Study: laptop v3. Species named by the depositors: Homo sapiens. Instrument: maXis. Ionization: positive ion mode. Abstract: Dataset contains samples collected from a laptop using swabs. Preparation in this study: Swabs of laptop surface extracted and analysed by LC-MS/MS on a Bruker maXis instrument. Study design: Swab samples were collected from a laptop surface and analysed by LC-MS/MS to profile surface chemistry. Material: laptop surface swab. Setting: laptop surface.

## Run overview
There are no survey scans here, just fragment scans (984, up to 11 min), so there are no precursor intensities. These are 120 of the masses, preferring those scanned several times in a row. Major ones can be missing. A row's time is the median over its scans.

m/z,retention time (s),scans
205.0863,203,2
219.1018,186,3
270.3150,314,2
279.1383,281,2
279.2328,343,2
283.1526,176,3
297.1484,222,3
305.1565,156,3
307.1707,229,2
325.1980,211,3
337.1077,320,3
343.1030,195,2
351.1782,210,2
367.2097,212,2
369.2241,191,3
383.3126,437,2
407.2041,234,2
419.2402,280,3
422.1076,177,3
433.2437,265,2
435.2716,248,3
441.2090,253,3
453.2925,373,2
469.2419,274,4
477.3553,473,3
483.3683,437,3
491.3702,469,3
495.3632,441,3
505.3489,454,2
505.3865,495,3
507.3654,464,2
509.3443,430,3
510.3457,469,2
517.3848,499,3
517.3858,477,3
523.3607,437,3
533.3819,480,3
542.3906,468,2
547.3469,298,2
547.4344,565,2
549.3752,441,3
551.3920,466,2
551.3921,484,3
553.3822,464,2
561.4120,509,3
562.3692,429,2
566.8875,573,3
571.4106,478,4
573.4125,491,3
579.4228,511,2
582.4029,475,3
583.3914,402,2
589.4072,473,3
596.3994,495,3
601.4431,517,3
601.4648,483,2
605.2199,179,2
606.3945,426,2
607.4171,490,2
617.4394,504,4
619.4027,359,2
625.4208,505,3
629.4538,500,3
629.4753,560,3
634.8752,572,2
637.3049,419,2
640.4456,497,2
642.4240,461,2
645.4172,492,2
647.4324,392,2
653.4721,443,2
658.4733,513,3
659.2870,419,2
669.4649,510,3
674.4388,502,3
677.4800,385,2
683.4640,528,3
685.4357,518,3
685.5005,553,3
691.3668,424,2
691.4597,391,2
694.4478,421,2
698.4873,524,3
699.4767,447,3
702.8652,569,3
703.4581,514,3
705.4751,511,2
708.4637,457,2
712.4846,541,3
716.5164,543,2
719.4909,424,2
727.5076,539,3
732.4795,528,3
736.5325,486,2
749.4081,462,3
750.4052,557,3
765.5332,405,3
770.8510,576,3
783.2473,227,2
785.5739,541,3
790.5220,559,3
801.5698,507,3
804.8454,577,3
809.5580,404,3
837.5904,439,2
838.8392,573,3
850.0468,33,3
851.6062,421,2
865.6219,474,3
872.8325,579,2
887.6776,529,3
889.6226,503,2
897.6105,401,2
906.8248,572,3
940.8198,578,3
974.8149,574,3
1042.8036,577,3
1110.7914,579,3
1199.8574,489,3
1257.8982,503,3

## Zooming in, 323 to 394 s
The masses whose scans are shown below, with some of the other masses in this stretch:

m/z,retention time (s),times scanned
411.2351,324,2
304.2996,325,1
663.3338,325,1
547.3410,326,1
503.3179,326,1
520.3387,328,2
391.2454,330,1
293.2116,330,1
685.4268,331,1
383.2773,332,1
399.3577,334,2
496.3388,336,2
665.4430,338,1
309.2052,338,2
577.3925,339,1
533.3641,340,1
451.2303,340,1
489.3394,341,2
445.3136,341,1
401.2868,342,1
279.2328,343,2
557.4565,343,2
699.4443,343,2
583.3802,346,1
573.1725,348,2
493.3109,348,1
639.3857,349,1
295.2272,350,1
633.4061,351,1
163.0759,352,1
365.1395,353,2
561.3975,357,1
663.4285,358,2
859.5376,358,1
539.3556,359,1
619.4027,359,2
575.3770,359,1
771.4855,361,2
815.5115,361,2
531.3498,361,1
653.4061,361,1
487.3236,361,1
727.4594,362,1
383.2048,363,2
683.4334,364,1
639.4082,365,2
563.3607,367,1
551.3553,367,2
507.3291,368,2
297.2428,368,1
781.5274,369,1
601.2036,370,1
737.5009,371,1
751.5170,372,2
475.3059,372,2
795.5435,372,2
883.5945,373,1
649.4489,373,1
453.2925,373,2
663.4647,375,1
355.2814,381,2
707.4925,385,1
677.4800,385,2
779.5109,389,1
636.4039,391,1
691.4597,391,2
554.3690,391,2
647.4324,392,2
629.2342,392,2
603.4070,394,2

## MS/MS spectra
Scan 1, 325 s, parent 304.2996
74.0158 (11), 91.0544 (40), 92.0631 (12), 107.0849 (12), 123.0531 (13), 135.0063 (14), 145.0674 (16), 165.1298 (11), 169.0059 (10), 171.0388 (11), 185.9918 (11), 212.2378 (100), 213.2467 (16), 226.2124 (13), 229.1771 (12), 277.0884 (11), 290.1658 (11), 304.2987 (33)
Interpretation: Ion formula C21H38N+; adduct and structure open.

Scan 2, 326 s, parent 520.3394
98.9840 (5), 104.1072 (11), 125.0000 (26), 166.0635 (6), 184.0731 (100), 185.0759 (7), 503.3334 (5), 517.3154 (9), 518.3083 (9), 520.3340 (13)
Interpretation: Level 3: LPC 18:2 | C26H50NO7P | [M+H]+. Double-bond position and branching are not determined.
Fragment ions: 520.3340 = C26H51NO7P+ (precursor) | 184.0731 = C5H15NO4P+ | 166.0635 = C5H13NO3P+ | 125.0000 = C2H6O4P+ | 104.1072 = C5H14NO+ | 98.9840 = H4O4P+

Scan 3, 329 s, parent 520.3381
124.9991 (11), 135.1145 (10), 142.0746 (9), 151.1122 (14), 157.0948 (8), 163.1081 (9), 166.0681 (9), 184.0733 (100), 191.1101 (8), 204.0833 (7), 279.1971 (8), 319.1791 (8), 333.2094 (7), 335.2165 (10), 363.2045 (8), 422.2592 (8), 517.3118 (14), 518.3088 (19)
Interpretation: [M+H]+ of LPC 18:2, C26H50NO7P (rule-based lipid annotation).
Fragment ions: 279.1971 = C17H27O3+ | 184.0733 = C5H15NO4P+ | 151.1122 = C10H15O+ | 124.9991 = C2H6O4P+

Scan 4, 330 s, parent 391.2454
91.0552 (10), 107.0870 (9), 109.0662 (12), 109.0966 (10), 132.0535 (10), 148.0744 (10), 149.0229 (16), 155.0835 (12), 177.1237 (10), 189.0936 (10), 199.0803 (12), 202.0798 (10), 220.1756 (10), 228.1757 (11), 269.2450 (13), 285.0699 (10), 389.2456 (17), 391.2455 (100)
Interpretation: Best ion formula, uncertain: C21H36NaO5+.

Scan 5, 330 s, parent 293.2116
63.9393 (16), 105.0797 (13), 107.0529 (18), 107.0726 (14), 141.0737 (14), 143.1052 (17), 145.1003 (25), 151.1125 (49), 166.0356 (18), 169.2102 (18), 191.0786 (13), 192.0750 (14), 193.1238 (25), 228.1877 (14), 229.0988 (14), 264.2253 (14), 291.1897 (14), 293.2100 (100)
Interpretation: By mass alone: 151.1125 C10H15O+, 145.1003 C11H13+.

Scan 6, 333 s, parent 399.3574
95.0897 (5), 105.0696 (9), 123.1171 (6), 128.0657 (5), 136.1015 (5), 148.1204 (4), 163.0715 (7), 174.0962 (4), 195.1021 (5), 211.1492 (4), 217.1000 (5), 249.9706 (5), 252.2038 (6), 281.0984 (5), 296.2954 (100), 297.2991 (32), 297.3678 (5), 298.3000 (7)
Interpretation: Ion C23H47N2O3+, likely [M+H]+ of C23H46N2O3; structure open. Class: Carboxylic acids and derivatives.
Fragment ions: 296.2954 = C19H38NO+ | 211.1492 = C16H19+ | 195.1021 = C11H15O3+ | 123.1171 = C9H15+ | 105.0696 = C8H9+
Structure candidates for C23H46N2O3 [M+H]+, most likely first: pendecamaine, CCCCCCCCCCCCCCCC(=O)NCCC[N+](C)(C)CC(=O)[O-] (49%) | none of these (51%)

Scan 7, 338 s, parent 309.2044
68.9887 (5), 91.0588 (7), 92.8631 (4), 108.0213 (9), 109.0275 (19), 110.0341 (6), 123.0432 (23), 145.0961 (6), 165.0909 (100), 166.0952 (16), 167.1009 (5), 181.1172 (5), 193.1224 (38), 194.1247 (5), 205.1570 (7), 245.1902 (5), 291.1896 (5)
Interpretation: Ion C18H29O4+, likely [M+H]+ of C18H28O4; structure open.
Fragment ions: 245.1902 = C17H25O+ (loss of CH2O2 + H2O) | 193.1224 = C12H17O2+ | 165.0909 = C10H13O2+ | 123.0432 = C7H7O2+ | 109.0275 = C6H5O2+

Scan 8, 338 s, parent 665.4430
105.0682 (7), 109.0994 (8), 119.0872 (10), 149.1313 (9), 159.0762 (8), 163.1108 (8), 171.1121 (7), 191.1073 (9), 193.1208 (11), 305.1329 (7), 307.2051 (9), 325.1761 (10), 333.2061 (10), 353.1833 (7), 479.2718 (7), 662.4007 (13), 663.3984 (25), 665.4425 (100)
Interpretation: By mass alone: 159.0762 C6H11N2O3+.

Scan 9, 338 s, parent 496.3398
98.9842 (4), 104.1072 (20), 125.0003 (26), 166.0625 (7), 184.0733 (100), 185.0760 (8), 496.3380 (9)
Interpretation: Level 3: LPC 16:0 | C24H50NO7P | [M+H]+.
Fragment ions: 496.3380 = C24H51NO7P+ (precursor) | 184.0733 = C5H15NO4P+ | 166.0625 = C5H13NO3P+ | 125.0003 = C2H6O4P+ | 104.1072 = C5H14NO+ | 98.9842 = H4O4P+

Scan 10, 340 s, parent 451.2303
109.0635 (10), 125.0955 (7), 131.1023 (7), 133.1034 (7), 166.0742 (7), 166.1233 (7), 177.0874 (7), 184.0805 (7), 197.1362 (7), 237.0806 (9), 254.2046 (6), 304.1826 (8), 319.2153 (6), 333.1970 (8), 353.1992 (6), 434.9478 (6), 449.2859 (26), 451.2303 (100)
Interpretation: By mass alone: 166.1233 C10H16NO+.

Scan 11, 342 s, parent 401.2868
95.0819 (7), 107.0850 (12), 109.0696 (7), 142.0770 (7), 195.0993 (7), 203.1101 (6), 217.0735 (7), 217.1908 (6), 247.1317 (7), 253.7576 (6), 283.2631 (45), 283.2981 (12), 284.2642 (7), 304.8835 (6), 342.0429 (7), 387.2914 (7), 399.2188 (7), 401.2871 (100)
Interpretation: By mass alone: 107.0850 C8H11+.

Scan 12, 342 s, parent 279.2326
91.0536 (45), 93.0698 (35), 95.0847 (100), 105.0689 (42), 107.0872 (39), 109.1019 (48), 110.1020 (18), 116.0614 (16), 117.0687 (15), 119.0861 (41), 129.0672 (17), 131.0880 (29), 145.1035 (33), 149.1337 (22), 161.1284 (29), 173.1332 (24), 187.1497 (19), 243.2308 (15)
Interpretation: Ion formula C18H31O2+; adduct and structure open.

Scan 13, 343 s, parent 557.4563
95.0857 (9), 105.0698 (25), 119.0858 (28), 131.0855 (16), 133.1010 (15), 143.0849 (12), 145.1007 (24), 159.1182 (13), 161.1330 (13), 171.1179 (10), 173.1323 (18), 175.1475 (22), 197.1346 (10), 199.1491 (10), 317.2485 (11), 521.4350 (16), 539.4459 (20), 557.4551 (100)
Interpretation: Ion formula C36H61O4+; adduct and structure open.
Fragment ions: 557.4551 = C36H61O4+ (precursor) | 539.4459 = C36H59O3+ (loss of H2O) | 521.4350 = C36H57O2+ (loss of 2 H2O) | 317.2485 = C21H33O2+ | 199.1491 = C15H19+ | 175.1475 = C13H19+ | 173.1323 = C13H17+ | 161.1330 = C12H17+ | 145.1007 = C11H13+ | 143.0849 = C11H11+ | 133.1010 = C10H13+ | 131.0855 = C10H11+ | 119.0858 = C9H11+ | 105.0698 = C8H9+ | 95.0857 = C7H11+

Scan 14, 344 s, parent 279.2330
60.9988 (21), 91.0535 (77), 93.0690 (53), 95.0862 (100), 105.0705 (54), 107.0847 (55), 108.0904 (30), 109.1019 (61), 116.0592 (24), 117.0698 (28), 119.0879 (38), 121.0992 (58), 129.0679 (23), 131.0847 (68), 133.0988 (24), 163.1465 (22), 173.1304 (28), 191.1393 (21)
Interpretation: Ion formula C18H31O2+; adduct and structure open.
Fragment ions: 131.0847 = C10H11+ | 117.0698 = C9H9+ | 109.1019 = C8H13+ | 107.0847 = C8H11+ | 105.0705 = C8H9+ | 95.0862 = C7H11+ | 93.0690 = C7H9+ | 91.0535 = C7H7+

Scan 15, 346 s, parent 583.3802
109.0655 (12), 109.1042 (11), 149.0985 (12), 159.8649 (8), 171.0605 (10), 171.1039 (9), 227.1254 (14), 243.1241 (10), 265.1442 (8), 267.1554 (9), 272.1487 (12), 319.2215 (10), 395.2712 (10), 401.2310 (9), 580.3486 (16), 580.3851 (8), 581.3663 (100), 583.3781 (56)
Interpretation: By mass alone: 109.0655 C7H9O+.

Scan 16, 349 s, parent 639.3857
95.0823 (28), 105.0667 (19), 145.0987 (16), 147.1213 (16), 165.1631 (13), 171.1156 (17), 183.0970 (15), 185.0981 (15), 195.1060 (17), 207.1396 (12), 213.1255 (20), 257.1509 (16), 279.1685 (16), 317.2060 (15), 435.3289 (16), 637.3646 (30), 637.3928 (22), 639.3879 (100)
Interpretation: Best ion formula, uncertain: C36H56NaO8+.

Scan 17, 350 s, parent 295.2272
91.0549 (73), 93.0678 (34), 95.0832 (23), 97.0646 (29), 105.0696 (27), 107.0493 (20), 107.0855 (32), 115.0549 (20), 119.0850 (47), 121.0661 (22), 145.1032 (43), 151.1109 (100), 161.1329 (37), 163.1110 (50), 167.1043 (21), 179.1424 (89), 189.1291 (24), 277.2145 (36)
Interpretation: Ion formula C18H31O3+; adduct and structure open.
Fragment ions: 277.2145 = C18H29O2+ (loss of H2O) | 179.1424 = C12H19O+ | 163.1110 = C11H15O+ | 161.1329 = C12H17+ | 151.1109 = C10H15O+ | 119.0850 = C9H11+ | 115.0549 = C9H7+ | 107.0855 = C8H11+ | 107.0493 = C7H7O+ | 105.0696 = C8H9+ | 97.0646 = C6H9O+ | 91.0549 = C7H7+

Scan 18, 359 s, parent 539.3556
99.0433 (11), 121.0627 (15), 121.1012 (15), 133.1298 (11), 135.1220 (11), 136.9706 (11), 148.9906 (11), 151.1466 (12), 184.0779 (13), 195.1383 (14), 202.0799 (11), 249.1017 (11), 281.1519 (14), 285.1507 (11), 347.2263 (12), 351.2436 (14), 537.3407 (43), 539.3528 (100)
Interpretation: By mass alone: 121.1012 C9H13+.

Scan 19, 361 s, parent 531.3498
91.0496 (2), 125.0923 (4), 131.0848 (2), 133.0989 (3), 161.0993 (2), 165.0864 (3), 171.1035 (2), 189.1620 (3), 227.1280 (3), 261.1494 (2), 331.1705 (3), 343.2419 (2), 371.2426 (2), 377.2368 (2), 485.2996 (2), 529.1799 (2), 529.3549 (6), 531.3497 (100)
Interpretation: By mass alone: 131.0848 C10H11+.

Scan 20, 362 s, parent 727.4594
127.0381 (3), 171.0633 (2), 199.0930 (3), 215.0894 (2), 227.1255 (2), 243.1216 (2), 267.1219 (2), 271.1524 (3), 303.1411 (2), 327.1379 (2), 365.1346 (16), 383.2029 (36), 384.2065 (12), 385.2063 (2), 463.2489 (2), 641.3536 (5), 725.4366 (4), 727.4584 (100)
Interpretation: Ion C37H68NaO12+, likely [M+Na]+ of C37H68O12; structure open. This scan alone may not settle the call.
Fragment ions: 727.4584 = C37H68NaO12+ (precursor) | 641.3536 = C31H54NaO12+ (loss of C6H14) | 463.2489 = C20H40NaO10+ | 383.2029 = C18H32NaO7+ | 327.1379 = C23H19O2+ | 303.1411 = C12H24NaO7+ | 227.1255 = C10H20NaO4+ | 215.0894 = C8H16NaO5+ | 199.0930 = C8H16NaO4+ | 171.0633 = C6H12NaO4+ | 127.0381 = C6H7O3+

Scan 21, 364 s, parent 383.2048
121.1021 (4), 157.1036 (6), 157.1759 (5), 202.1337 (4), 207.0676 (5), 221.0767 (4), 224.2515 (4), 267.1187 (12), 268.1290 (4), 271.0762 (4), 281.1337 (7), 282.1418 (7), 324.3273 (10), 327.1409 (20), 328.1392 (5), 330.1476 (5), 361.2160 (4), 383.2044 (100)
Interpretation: [M+Na]+ of C18H32O7; best candidate, uncertain: Tributyl citrate, CCCCOC(=O)CC(O)(CC(=O)OCCCC)C(=O)OCCCC.

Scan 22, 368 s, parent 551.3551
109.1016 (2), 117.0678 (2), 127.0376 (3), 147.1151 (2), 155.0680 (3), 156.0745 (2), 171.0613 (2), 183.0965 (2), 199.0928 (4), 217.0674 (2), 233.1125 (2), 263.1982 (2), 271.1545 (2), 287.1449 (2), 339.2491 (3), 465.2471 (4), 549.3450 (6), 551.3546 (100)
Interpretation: By mass alone: 109.1016 C8H13+.

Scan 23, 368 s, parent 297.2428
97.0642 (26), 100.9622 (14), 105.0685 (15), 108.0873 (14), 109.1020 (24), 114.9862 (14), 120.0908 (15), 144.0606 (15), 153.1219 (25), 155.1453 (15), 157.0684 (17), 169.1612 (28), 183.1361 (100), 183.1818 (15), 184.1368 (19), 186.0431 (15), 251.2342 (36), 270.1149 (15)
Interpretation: Ion formula C18H33O3+; adduct and structure open. Much of the strong signal is not assigned to this ion.

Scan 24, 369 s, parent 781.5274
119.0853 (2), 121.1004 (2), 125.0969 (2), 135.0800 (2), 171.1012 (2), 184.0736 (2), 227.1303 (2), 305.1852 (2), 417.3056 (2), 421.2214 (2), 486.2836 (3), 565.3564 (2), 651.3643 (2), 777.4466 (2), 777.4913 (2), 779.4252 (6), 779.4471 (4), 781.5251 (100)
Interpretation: By mass alone: 125.0969 C8H13O+, 121.1004 C9H13+, 119.0853 C9H11+.

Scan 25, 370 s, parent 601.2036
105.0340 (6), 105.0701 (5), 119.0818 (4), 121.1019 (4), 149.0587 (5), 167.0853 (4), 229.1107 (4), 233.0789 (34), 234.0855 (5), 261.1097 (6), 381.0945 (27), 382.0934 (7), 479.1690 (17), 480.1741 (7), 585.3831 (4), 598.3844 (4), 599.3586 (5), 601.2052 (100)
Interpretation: By mass alone: 121.1019 C9H13+, 105.0701 C8H9+.

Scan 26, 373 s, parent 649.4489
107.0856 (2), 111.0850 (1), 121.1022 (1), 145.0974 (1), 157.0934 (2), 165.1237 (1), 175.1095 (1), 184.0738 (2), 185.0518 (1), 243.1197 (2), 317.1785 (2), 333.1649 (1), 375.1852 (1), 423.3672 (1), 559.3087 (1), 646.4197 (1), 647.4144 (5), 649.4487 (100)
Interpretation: By mass alone: 121.1022 C9H13+, 107.0856 C8H11+.

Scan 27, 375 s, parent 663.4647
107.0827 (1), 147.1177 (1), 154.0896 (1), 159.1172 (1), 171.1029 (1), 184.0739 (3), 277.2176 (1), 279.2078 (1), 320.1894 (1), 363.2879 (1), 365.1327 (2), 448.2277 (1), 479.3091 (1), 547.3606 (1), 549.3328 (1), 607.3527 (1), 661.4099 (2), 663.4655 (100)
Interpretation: By mass alone: 159.1172 C12H15+, 147.1177 C11H15+.

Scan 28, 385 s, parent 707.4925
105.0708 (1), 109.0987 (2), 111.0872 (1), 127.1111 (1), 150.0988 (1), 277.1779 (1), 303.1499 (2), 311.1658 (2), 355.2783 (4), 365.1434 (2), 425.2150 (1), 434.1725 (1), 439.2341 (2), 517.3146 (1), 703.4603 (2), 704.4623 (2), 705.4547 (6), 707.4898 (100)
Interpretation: By mass alone: 105.0708 C8H9+.

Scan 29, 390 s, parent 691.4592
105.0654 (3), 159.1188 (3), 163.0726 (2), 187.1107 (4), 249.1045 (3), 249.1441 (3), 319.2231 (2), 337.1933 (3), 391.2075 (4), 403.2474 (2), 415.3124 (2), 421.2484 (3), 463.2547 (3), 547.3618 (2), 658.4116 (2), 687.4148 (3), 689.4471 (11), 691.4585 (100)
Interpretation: By mass alone: 105.0654 C3H9N2O2+.

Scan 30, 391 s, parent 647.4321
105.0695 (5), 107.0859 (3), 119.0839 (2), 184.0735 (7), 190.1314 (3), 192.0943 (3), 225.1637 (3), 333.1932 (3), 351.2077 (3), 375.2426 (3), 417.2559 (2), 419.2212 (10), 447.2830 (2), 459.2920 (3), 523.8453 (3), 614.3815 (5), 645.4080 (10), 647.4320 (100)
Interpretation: By mass alone: 107.0859 C8H11+, 105.0695 C8H9+.

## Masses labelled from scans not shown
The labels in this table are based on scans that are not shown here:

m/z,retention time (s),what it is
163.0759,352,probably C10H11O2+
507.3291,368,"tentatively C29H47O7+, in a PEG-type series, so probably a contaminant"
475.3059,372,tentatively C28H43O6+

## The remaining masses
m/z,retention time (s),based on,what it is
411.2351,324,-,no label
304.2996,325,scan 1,probably C21H38N+
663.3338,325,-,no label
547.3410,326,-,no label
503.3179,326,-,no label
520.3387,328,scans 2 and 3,"LPC 18:2, C26H50NO7P [M+H]+"
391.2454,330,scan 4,tentatively C21H36NaO5+
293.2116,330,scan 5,no label
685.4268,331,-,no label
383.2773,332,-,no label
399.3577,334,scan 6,probably C23H46N2O3 [M+H]+
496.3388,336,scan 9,"LPC 16:0, C24H50NO7P [M+H]+"
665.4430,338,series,"likely a PEG-type polymer or detergent, in a series with steps of C2H4O"
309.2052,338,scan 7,probably C18H28O4 [M+H]+
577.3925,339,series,"likely a PEG-type polymer or detergent, in a series with steps of C2H4O"
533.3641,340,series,"likely a PEG-type polymer or detergent, in a series with steps of C2H4O"
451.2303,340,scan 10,no label
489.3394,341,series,"likely a PEG-type polymer or detergent, in a series with steps of C2H4O"
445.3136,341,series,"likely a PEG-type polymer or detergent, in a series with steps of C2H4O"
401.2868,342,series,"likely a PEG-type polymer or detergent, in a series with steps of C2H4O"
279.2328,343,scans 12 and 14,probably C18H31O2+
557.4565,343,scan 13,C36H61O4+
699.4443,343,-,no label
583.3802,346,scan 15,no label
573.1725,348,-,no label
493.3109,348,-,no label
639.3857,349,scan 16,tentatively C36H56NaO8+
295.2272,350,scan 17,C18H31O3+
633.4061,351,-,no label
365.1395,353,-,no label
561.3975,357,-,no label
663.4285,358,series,"likely a PEG-type polymer or detergent, in a series with steps of C2H4O"
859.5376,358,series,"likely a PEG-type polymer or detergent, in a series with steps of C2H4O"
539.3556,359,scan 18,no label
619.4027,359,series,"likely a PEG-type polymer or detergent, in a series with steps of C2H4O"
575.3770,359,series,"likely a PEG-type polymer or detergent, in a series with steps of C2H4O"
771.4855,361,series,"likely a PEG-type polymer or detergent, in a series with steps of C2H4O"
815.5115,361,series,"likely a PEG-type polymer or detergent, in a series with steps of C2H4O"
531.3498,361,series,"likely a PEG-type polymer or detergent, in a series with steps of C2H4O"
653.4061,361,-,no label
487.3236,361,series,"likely a PEG-type polymer or detergent, in a series with steps of C2H4O"
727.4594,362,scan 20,"probably C37H68O12 [M+Na]+, in a PEG-type series, so probably a contaminant"
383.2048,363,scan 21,"tentatively Tributyl citrate, C18H32O7 [M+Na]+, usually a lab contaminant"
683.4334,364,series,"likely a PEG-type polymer or detergent, in a series with steps of C2H4O"
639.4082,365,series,"likely a PEG-type polymer or detergent, in a series with steps of C2H4O"
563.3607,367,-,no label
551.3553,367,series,"likely a PEG-type polymer or detergent, in a series with steps of C2H4O"
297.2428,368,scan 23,probably C18H33O3+ (the spectrum may be mixed)
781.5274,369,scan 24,no label
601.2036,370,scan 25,no label
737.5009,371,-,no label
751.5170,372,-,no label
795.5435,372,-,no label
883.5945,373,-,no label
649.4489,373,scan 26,no label
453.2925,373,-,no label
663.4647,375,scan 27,no label
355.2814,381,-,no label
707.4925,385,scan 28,no label
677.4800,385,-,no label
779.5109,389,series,"likely a PEG-type polymer or detergent, in a series with steps of C2H4O"
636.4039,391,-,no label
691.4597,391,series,"likely a PEG-type polymer or detergent, in a series with steps of C2H4O"
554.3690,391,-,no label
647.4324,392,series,"likely a PEG-type polymer or detergent, in a series with steps of C2H4O"
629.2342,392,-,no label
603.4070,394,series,"likely a PEG-type polymer or detergent, in a series with steps of C2H4O"